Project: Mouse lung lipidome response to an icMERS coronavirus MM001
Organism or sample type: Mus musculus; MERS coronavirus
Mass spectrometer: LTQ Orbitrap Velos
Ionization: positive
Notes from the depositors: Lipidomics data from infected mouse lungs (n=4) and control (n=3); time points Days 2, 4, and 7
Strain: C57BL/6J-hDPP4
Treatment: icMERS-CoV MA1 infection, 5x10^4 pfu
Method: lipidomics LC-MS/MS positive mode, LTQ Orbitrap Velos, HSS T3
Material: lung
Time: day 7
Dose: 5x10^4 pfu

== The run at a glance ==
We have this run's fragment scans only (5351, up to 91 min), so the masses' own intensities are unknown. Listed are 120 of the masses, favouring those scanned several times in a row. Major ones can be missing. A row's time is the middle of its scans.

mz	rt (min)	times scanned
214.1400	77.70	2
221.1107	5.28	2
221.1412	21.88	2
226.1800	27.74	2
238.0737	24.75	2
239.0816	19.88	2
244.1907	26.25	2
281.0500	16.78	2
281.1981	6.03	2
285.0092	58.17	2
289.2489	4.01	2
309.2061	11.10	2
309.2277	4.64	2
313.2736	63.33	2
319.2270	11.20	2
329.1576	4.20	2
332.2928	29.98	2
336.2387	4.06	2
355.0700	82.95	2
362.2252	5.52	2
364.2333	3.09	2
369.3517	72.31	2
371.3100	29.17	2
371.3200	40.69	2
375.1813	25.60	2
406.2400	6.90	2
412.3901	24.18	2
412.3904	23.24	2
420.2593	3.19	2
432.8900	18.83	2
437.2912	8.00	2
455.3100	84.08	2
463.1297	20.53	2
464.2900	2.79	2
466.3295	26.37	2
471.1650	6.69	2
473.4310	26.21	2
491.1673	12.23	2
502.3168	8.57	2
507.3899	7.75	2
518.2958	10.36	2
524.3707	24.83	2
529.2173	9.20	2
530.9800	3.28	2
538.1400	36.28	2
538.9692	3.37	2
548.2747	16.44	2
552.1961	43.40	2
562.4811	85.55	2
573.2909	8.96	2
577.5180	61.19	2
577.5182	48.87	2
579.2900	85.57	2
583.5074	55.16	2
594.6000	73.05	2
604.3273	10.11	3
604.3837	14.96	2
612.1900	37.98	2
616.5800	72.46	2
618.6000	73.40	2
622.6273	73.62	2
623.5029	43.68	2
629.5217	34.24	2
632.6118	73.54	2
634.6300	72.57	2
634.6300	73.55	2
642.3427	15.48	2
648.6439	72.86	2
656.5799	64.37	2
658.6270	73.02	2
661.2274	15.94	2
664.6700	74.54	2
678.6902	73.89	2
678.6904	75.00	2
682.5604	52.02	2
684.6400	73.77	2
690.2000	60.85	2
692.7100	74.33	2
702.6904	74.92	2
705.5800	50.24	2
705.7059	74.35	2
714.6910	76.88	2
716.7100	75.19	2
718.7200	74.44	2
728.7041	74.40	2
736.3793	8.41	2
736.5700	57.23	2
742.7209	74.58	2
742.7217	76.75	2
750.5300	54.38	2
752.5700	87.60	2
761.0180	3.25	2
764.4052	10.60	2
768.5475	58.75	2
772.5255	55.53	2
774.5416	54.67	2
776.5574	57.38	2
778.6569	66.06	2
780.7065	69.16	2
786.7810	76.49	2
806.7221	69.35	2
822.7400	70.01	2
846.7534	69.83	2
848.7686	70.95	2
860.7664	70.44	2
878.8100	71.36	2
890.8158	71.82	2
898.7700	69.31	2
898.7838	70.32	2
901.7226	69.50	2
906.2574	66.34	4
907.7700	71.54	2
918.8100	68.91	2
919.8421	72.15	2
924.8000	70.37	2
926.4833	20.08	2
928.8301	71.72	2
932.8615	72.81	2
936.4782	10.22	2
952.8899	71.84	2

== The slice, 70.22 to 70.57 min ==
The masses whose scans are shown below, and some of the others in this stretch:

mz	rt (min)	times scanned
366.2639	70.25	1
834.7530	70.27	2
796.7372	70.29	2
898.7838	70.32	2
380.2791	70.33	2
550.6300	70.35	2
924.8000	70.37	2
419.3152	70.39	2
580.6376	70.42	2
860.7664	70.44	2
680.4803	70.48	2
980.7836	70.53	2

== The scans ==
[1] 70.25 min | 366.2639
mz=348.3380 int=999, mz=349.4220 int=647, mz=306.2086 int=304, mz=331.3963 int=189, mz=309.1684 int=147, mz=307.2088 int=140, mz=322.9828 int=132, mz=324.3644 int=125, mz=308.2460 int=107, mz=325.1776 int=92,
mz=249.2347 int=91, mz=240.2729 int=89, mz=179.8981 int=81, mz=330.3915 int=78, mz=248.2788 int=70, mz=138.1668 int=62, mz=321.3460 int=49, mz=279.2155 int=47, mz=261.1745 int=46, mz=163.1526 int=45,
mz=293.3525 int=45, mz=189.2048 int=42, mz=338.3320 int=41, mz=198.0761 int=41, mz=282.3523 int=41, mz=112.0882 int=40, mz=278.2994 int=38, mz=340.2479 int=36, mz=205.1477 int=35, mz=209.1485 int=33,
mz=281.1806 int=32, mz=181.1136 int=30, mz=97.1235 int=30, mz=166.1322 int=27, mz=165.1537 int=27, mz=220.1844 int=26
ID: Ion formula probably C21H36NO4+. Much of the strong signal is not assigned to this ion.

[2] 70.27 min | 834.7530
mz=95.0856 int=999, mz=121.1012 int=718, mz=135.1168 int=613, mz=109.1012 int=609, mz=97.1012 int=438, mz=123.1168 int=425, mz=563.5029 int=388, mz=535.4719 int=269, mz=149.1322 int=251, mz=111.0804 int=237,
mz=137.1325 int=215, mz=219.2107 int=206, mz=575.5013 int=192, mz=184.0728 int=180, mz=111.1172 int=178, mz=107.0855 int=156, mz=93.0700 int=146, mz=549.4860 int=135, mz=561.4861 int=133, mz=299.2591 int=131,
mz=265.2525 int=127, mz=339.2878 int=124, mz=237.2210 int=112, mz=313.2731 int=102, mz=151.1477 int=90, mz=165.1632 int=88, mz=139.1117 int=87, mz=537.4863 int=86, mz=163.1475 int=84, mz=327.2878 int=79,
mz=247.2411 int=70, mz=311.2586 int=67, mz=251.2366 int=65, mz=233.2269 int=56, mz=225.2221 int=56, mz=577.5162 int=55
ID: [M+NH4]+ of TG 49:2, C52H96O6 (rule-based lipid annotation).
Peak assignments: 577.5162 C37H69O4+; 575.5013 C37H67O4+; 563.5029 C36H67O4+; 561.4861 C36H65O4+; 549.4860 C35H65O4+; 537.4863 C34H65O4+; 535.4719 C34H63O4+; 339.2878 C21H39O3+; 327.2878 C20H39O3+; 313.2731 C19H37O3+; 311.2586 C19H35O3+; 299.2591 C18H35O3+; 265.2525 C18H33O+; 251.2366 C17H31O+; 247.2411 C18H31+; 237.2210 C16H29O+; 233.2269 C17H29+; 225.2221 C15H29O+; 219.2107 C16H27+; 165.1632 C12H21+; 163.1475 C12H19+; 151.1477 C11H19+; 149.1322 C11H17+; 139.1117 C9H15O+; 137.1325 C10H17+; 135.1168 C10H15+; 123.1168 C9H15+; 121.1012 C9H13+; 111.1172 C8H15+; 111.0804 C7H11O+; 109.1012 C8H13+; 107.0855 C8H11+; 97.1012 C7H13+; 95.0856 C7H11+; 93.0700 C7H9+

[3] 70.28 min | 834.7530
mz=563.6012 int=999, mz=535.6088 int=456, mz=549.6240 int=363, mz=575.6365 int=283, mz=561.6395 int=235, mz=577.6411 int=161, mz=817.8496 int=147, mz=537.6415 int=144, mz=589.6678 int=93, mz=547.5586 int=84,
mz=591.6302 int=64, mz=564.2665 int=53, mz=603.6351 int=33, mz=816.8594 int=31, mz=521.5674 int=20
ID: Ion formula probably C52H100NO6+. Confidence 0.51.
Peak assignments: 589.6678 C42H85+

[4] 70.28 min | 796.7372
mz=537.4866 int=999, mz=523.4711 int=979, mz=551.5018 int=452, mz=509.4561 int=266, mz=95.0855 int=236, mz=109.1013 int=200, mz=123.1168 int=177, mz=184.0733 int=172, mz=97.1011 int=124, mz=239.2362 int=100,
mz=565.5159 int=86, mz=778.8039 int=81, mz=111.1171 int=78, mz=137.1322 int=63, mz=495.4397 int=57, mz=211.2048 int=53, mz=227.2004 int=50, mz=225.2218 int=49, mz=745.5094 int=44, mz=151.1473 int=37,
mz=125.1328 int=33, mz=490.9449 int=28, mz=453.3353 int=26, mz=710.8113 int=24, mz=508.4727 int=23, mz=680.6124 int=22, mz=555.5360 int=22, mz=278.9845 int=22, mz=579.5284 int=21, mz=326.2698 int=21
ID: triacylglycerol; TG 46:0; C49H94O6; [M+NH4]+. Sum composition; the individual chains are not resolved.
Peak assignments: 565.5159 C36H69O4+; 551.5018 C35H67O4+; 537.4866 C34H65O4+; 523.4711 C33H63O4+; 509.4561 C32H61O4+; 495.4397 C31H59O4+; 239.2362 C16H31O+; 227.2004 C14H27O2+; 225.2218 C15H29O+; 211.2048 C14H27O+; 137.1322 C10H17+; 123.1168 C9H15+; 111.1171 C8H15+; 109.1013 C8H13+; 97.1011 C7H13+; 95.0855 C7H11+

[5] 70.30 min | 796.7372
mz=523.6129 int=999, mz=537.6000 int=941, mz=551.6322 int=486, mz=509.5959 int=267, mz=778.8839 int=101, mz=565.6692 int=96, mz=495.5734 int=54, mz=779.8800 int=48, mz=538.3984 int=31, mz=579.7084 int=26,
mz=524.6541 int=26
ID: Ion formula probably C49H98NO6+.

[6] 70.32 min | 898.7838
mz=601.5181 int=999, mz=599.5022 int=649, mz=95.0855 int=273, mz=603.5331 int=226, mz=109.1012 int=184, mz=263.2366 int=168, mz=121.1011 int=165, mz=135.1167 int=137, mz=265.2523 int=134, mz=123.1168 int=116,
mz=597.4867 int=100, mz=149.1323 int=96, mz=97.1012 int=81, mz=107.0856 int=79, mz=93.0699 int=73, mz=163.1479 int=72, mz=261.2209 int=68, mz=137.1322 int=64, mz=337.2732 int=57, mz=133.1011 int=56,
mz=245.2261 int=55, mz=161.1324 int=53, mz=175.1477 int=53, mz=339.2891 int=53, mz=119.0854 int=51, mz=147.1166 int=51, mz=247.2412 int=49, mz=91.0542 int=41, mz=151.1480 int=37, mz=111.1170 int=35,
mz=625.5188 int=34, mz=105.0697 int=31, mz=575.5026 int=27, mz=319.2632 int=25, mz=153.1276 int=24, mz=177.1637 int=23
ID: Level 3: TG 54:5 | C57H100O6 | [M+NH4]+.
Peak assignments: 603.5331 C39H71O4+; 601.5181 C39H69O4+; 599.5022 C39H67O4+; 597.4867 C39H65O4+; 339.2891 C21H39O3+; 337.2732 C21H37O3+; 265.2523 C18H33O+; 263.2366 C18H31O+; 261.2209 C18H29O+; 247.2412 C18H31+; 245.2261 C18H29+; 175.1477 C13H19+; 163.1479 C12H19+; 161.1324 C12H17+; 149.1323 C11H17+; 147.1166 C11H15+; 137.1322 C10H17+; 135.1167 C10H15+; 133.1011 C10H13+; 123.1168 C9H15+; 121.1011 C9H13+; 119.0854 C9H11+; 109.1012 C8H13+; 107.0856 C8H11+; 97.1012 C7H13+; 95.0855 C7H11+; 93.0699 C7H9+; 91.0542 C7H7+

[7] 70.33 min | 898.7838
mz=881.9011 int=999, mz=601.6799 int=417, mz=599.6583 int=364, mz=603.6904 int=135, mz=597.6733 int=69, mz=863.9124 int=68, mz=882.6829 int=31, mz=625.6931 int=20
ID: Ion formula probably C57H104NO6+. Much of the strong signal is not assigned to this ion.

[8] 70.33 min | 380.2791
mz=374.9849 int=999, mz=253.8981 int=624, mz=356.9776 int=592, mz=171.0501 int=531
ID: Ion formula probably C22H38NO4+.

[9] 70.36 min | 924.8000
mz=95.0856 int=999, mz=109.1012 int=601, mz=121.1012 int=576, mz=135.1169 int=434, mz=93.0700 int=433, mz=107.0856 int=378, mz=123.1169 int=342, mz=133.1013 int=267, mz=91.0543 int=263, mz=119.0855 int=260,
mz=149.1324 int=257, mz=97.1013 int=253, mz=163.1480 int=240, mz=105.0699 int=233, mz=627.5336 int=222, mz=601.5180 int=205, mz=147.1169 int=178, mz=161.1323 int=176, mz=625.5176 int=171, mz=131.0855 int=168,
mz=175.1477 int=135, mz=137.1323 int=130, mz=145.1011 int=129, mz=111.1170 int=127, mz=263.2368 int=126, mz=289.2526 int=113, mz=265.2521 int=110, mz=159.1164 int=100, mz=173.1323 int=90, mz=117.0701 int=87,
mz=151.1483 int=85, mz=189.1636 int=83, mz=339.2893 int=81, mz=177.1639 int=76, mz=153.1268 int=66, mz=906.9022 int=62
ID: Level 3: TG 56:6 | C59H102O6 | [M+NH4]+.
Peak assignments: 627.5336 C41H71O4+; 625.5176 C41H69O4+; 601.5180 C39H69O4+; 339.2893 C21H39O3+; 289.2526 C20H33O+; 265.2521 C18H33O+; 263.2368 C18H31O+; 189.1636 C14H21+; 177.1639 C13H21+; 175.1477 C13H19+; 173.1323 C13H17+; 163.1480 C12H19+; 161.1323 C12H17+; 159.1164 C12H15+; 153.1268 C10H17O+; 151.1483 C11H19+; 149.1324 C11H17+; 147.1169 C11H15+; 145.1011 C11H13+; 137.1323 C10H17+; 135.1169 C10H15+; 133.1013 C10H13+; 131.0855 C10H11+; 123.1169 C9H15+; 121.1012 C9H13+; 119.0855 C9H11+; 117.0701 C9H9+; 111.1170 C8H15+; 109.1012 C8H13+; 107.0856 C8H11+; 105.0699 C8H9+; 97.1013 C7H13+; 95.0856 C7H11+; 93.0700 C7H9+; 91.0543 C7H7+

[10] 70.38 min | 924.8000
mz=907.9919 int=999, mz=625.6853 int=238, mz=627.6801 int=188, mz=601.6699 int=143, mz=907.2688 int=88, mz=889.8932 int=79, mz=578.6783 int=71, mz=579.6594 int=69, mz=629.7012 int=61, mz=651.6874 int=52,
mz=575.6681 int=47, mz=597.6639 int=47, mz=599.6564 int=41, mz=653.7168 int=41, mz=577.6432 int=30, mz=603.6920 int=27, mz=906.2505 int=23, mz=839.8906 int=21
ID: Ion formula probably C59H106NO6+. Much of the strong signal is not assigned to this ion.

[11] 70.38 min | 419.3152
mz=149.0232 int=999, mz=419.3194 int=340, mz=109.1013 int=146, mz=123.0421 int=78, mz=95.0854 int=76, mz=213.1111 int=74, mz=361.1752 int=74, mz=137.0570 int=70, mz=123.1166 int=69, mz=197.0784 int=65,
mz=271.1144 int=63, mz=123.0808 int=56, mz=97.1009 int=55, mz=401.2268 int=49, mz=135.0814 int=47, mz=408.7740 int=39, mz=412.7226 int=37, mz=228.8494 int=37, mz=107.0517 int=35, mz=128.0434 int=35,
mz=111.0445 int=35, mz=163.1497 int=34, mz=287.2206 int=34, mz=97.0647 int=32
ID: Tentatively Diisononyl phthalate, CC(C)CCCCCCOC(=O)c1ccccc1C(=O)OCCCCCCC(C)C or a related isomer (C26H42O4, [M+H]+). Confidence 0.59. Class: Benzene and substituted derivatives.
Peak assignments: 419.3194 C26H43O4+ (precursor); 213.1111 C11H17O4+; 149.0232 C8H5O3+; 135.0814 C9H11O+; 123.1166 C9H15+; 123.0808 C8H11O+; 109.1013 C8H13+; 97.1009 C7H13+; 95.0854 C7H11+

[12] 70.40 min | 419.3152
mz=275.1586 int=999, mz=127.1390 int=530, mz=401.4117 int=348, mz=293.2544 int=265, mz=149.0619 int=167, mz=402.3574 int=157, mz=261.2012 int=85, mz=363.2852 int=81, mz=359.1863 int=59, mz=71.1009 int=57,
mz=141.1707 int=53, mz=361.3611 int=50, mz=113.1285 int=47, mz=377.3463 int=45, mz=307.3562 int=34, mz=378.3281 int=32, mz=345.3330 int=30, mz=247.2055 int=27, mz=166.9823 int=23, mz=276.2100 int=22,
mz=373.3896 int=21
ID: Ion formula probably C26H43O4+. Much of the strong signal is not assigned to this ion.

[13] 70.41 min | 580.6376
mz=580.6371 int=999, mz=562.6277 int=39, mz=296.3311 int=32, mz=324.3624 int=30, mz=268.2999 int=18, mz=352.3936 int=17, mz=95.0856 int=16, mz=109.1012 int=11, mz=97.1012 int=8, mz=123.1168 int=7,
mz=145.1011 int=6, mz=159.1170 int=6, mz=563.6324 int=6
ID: Ion C39H82NO+, likely [M+H]+ of C39H81NO; structure open. Confidence 0.87.
Peak assignments: 580.6371 C39H82NO+ (precursor); 562.6277 C39H80N+ (H2O lost); 352.3936 C24H50N+; 324.3624 C22H46N+; 296.3311 C20H42N+; 268.2999 C18H38N+; 123.1168 C9H15+; 109.1012 C8H13+; 97.1012 C7H13+; 95.0856 C7H11+

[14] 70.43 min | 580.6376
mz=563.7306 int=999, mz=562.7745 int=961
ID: The ion is C39H82NO+. A better scan would help confirm this.

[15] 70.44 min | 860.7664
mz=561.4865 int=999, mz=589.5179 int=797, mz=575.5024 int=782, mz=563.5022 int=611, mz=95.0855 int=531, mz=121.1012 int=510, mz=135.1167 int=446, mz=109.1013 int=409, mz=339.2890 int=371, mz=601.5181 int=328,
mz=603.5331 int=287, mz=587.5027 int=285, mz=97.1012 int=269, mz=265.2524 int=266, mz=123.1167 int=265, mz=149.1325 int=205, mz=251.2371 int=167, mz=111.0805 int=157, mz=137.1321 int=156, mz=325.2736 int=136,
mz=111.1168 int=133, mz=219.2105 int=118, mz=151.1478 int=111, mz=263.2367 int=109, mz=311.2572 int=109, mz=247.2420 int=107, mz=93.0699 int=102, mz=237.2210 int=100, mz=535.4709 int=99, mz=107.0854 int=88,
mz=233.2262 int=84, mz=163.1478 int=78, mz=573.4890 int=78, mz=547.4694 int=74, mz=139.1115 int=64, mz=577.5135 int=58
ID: [M+NH4]+ of TG 51:3, C54H98O6 (rule-based lipid annotation). Sum composition; the individual chains are not resolved.
Peak assignments: 603.5331 C39H71O4+; 601.5181 C39H69O4+; 589.5179 C38H69O4+; 587.5027 C38H67O4+; 575.5024 C37H67O4+; 573.4890 C37H65O4+; 563.5022 C36H67O4+; 561.4865 C36H65O4+; 547.4694 C35H63O4+; 535.4709 C34H63O4+; 339.2890 C21H39O3+; 325.2736 C20H37O3+; 311.2572 C19H35O3+; 265.2524 C18H33O+; 263.2367 C18H31O+; 251.2371 C17H31O+; 247.2420 C18H31+; 237.2210 C16H29O+; 233.2262 C17H29+; 219.2105 C16H27+; 163.1478 C12H19+; 151.1478 C11H19+; 149.1325 C11H17+; 139.1115 C9H15O+; 137.1321 C10H17+; 135.1167 C10H15+; 123.1167 C9H15+; 121.1012 C9H13+; 111.1168 C8H15+; 111.0805 C7H11O+; 109.1013 C8H13+; 107.0854 C8H11+; 97.1012 C7H13+; 95.0855 C7H11+; 93.0699 C7H9+

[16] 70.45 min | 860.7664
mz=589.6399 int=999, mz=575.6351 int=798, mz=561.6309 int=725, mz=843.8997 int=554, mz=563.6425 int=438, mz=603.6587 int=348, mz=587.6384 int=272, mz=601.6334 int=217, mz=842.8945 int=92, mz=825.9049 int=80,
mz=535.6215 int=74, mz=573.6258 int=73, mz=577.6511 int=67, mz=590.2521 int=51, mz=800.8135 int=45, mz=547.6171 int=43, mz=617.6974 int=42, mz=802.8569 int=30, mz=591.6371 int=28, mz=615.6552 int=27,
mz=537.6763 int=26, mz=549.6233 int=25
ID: The ion is C54H102NO6+. A better scan would help confirm this.

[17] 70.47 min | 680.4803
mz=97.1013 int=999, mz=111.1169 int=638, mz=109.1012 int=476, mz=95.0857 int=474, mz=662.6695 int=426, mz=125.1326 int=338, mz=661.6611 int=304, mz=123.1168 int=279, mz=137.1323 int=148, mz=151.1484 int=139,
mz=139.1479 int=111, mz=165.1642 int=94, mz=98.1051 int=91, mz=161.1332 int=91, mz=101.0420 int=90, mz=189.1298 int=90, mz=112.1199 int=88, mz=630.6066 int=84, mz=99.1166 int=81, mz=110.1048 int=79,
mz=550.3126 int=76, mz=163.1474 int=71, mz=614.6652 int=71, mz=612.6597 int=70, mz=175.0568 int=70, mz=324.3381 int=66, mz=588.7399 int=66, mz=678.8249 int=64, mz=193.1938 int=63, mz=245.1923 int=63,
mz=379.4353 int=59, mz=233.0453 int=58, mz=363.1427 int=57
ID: Fragments with one fitting formula: 165.1642 C12H21+, 163.1474 C12H19+, 161.1332 C12H17+, 151.1484 C11H19+, 139.1479 C10H19+, 137.1323 C10H17+, 125.1326 C9H17+, 123.1168 C9H15+, 111.1169 C8H15+, 109.1012 C8H13+, 99.1166 C7H15+, 97.1013 C7H13+, 95.0857 C7H11+. Candidate ion formulas, none certain: C42H67NO4P+, score 0.18. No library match.

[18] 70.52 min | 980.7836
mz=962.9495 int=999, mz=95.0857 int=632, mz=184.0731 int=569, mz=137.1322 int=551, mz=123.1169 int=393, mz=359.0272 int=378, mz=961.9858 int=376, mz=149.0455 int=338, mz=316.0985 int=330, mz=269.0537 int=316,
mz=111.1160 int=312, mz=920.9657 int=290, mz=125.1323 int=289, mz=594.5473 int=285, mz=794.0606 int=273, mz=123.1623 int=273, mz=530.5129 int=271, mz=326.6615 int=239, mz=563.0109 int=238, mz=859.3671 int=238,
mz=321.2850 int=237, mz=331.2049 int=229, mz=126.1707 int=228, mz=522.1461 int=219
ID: Fragments with one fitting formula: 137.1322 C10H17+, 125.1323 C9H17+, 123.1169 C9H15+, 111.1160 C8H15+, 95.0857 C7H11+. Formula: undetermined. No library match.

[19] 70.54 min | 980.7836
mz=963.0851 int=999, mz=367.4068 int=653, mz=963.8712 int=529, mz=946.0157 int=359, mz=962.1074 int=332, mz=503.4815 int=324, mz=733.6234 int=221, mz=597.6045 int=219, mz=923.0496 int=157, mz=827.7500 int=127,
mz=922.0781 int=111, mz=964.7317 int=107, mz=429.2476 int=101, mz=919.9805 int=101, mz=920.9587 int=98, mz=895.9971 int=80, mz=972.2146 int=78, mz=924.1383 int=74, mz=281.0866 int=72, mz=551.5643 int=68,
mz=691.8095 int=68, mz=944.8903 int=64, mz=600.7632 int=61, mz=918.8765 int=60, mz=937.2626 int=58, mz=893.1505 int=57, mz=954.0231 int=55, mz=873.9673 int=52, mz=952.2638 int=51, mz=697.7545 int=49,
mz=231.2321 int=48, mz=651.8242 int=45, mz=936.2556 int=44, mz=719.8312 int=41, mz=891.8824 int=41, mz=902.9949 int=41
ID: Ion formula probably C59H107NNaO8+. Another ion of the same compound would help confirm this.

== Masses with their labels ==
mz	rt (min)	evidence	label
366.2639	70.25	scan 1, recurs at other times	tentatively C21H36NO4+ (the spectrum may be mixed) (perhaps background, or a peak's tail)
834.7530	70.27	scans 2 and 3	TG 49:2, C52H96O6 [M+NH4]+
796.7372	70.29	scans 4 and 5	TG 46:0, C49H94O6 [M+NH4]+
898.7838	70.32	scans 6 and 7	TG 54:5, C57H100O6 [M+NH4]+
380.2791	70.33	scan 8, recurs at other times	tentatively C22H38NO4+ (perhaps background, or a peak's tail)
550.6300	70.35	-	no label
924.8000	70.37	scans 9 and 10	TG 56:6, C59H102O6 [M+NH4]+
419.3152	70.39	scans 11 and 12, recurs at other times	tentatively Diisononyl phthalate or an isomer, C26H42O4 [M+H]+, usually a lab contaminant (perhaps background, or a peak's tail)
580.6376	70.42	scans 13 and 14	probably C39H81NO [M+H]+
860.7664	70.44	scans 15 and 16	TG 51:3, C54H98O6 [M+NH4]+
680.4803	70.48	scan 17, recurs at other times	no label (perhaps background, or a peak's tail)
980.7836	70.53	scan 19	tentatively C59H107NNaO8+